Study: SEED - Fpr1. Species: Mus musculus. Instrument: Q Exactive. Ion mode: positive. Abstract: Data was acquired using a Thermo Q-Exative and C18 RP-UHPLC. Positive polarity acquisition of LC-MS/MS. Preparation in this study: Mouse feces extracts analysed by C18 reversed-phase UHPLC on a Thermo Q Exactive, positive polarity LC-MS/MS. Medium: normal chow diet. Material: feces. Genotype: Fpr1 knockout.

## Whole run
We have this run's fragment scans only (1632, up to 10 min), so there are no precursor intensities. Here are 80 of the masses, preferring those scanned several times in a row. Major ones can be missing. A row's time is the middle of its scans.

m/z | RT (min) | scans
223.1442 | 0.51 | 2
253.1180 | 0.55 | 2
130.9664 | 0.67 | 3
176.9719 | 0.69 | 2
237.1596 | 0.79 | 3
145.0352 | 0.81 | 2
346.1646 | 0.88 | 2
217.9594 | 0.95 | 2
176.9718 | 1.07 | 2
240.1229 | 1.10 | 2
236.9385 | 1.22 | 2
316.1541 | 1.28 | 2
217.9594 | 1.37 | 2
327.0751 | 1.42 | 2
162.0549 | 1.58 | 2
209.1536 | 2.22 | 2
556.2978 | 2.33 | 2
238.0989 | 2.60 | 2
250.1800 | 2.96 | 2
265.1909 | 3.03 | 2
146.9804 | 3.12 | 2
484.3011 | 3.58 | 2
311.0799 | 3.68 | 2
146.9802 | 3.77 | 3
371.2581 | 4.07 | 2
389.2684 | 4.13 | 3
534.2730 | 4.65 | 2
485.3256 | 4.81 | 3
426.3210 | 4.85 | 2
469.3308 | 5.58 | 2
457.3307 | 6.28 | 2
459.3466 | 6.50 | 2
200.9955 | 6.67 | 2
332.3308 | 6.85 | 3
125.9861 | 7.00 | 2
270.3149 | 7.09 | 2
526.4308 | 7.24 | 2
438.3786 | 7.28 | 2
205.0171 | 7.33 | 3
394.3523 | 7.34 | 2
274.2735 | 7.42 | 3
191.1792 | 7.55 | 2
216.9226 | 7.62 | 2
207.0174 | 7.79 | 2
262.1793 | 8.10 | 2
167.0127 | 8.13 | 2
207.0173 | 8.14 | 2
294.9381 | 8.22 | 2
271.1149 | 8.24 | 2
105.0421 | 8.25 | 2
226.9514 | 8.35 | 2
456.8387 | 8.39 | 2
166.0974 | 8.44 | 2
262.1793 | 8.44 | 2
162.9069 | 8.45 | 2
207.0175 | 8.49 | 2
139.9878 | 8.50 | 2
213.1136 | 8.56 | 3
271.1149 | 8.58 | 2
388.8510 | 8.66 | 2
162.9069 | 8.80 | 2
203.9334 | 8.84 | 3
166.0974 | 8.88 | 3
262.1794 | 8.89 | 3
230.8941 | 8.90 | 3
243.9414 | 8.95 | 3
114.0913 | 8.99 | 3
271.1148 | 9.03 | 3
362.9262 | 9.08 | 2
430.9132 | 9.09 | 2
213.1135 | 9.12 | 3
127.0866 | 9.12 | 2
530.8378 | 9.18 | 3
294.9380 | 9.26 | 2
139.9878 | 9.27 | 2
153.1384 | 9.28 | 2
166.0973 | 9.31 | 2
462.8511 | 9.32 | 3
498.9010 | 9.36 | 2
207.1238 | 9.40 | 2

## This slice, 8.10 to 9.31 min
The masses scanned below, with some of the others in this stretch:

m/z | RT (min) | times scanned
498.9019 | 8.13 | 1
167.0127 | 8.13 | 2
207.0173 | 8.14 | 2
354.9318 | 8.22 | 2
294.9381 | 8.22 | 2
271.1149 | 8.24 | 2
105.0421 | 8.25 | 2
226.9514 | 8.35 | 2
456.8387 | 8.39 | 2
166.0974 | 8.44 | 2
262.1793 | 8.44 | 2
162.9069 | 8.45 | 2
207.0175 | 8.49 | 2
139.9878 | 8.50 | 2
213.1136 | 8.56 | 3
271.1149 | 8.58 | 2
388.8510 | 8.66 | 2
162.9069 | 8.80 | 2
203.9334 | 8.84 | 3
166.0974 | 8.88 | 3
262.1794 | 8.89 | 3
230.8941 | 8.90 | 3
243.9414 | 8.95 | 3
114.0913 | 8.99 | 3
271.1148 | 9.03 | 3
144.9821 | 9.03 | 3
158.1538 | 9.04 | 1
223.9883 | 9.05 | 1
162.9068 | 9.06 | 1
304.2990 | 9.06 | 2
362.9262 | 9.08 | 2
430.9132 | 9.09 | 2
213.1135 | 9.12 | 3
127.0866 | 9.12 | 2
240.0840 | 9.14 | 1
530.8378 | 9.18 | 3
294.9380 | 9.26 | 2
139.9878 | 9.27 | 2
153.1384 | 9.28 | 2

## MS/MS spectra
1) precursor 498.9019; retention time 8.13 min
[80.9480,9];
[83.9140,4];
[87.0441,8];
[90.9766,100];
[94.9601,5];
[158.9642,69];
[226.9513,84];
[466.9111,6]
Likely salt cluster ion.

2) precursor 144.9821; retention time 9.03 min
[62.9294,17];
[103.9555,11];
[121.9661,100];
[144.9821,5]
Likely inorganic or metal-containing ion.

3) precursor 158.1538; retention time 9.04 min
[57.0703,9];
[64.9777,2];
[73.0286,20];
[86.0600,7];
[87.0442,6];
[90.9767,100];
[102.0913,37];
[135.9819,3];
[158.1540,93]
Best ion formula, uncertain: C9H20NO+.

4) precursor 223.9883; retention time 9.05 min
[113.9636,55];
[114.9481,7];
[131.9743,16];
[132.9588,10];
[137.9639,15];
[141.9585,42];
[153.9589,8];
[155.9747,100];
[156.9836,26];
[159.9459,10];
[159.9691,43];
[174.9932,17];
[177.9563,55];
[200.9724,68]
Likely inorganic or metal-containing ion.

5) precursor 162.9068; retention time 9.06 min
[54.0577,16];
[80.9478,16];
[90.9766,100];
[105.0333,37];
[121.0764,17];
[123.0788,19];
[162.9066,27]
Likely inorganic or metal-containing ion.

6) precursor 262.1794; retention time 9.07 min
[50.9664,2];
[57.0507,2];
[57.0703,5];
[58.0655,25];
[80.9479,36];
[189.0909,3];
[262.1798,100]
Composition C16H24NO2+; not identified further. This scan alone may not settle the call.

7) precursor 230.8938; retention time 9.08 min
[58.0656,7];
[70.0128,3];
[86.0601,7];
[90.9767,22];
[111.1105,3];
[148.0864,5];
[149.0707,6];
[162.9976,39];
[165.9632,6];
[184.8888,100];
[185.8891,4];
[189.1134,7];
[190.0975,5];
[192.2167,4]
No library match. No formula scored well. Precursor loses CH2O2 to 184.8888.

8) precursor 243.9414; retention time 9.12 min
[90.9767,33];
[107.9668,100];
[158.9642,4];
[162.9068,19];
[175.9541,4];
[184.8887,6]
Likely inorganic or metal-containing ion.

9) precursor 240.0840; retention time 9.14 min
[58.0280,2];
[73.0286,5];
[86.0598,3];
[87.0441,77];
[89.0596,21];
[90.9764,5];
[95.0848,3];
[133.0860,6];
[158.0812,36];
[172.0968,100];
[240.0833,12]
Best ion formula, uncertain: C9H15NNaO5+. This ion alone may not settle the call.
Assigned peaks:
  73.0286 C3H5O2+
  87.0441 C4H7O2+
  89.0596 C4H9O2+
  133.0860 C6H13O3+
  158.0812 C7H12NO3+ loss of C2H3NaO2
  172.0968 C8H14NO3+ loss of CHNaO2
  240.0833 C9H15NNaO5+ (precursor)

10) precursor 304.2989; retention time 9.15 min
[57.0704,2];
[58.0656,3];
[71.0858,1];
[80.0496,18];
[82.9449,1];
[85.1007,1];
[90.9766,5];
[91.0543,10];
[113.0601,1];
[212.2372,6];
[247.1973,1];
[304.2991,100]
[M]+ of C21H38N; a weak lead is Benzododecinium, CCCCCCCCCCCC[N+](C)(C)Cc1ccccc1 or something close to it.
Assigned peaks:
  57.0704 C4H9+
  58.0656 C3H8N+
  71.0858 C5H11+
  80.0496 C5H6N+
  85.1007 C6H13+
  91.0543 C7H7+
  212.2372 C14H30N+ loss of C7H8
  304.2991 C21H38N+ (precursor)

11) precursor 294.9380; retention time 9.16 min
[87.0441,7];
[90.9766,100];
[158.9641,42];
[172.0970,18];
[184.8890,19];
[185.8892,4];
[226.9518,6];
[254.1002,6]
Likely salt cluster ion.

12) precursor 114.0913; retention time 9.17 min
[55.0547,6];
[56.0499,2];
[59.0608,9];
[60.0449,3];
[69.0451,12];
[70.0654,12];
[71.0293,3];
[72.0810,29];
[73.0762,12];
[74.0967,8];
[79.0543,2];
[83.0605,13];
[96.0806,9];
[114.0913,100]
Tentatively Caprolactam, OC1=NCCCCC1 (C6H11NO, [M+H]+).
Assigned peaks:
  55.0547 C4H7+ loss of C2H5NO
  56.0499 C3H6N+ loss of C3H6O
  60.0449 C2H6NO+ loss of C4H6
  70.0654 C4H8N+ loss of C2H4O
  72.0810 C4H10N+ loss of C2H2O
  79.0543 C6H7+ loss of H2O + NH3
  96.0806 C6H10N+ loss of H2O
  114.0913 C6H12NO+ (precursor)
Structure candidates for C6H11NO [M+H]+, most likely first:
  0.66 Caprolactam, OC1=NCCCCC1
  0.03 4-iminohexan-2-one, CCC(=N)CC(C)=O
  0.31 other

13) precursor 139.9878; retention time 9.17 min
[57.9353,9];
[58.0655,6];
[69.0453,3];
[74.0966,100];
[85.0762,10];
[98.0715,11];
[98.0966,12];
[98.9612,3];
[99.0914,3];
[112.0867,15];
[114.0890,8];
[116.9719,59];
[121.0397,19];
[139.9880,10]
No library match. No formula scored well.

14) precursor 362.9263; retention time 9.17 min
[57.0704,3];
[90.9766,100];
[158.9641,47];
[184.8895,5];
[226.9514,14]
Likely salt cluster ion.

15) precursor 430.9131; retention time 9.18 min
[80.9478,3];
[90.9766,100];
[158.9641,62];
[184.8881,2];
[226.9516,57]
Likely salt cluster ion.

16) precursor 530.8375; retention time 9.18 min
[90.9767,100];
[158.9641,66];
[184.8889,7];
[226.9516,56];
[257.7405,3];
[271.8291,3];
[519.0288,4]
Reads as salt cluster ion (C5H9O12Cl2Na7K+).

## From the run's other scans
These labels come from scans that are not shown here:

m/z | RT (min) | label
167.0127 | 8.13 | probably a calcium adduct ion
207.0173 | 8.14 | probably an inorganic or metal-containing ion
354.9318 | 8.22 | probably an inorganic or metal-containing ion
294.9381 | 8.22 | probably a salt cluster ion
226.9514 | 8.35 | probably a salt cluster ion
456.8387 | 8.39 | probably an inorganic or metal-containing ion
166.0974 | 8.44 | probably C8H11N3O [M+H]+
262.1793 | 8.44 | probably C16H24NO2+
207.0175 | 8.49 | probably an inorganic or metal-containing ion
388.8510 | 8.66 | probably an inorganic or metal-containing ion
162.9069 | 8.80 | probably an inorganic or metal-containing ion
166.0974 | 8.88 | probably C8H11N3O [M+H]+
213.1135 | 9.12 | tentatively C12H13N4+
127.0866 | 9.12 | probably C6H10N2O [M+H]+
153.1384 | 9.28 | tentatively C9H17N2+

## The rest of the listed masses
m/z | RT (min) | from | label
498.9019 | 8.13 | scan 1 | probably a salt cluster ion
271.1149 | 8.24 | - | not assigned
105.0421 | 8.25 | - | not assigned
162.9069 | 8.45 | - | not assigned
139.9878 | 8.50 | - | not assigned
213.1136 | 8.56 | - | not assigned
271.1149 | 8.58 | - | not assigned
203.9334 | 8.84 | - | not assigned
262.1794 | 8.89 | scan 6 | probably C16H24NO2+
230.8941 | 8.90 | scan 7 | not assigned
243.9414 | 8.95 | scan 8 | probably an inorganic or metal-containing ion
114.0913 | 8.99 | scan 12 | tentatively Caprolactam, C6H11NO [M+H]+, usually a lab contaminant
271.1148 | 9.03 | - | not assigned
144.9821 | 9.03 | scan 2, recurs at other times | probably an inorganic or metal-containing ion (perhaps background, or a peak's tail)
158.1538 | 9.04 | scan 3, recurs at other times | tentatively C9H20NO+ (perhaps background, or a peak's tail)
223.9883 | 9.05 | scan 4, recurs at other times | probably an inorganic or metal-containing ion (perhaps background, or a peak's tail)
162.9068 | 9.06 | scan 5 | probably an inorganic or metal-containing ion
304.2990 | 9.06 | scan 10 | tentatively Benzododecinium or an isomer, C21H38N [M]+, usually a lab contaminant
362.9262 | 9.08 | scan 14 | probably a salt cluster ion
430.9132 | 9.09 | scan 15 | probably a salt cluster ion
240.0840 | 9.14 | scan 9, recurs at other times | tentatively C9H15NNaO5+ (perhaps background, or a peak's tail)
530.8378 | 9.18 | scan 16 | probably a salt cluster ion
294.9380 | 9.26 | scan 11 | probably a salt cluster ion
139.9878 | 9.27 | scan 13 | not assigned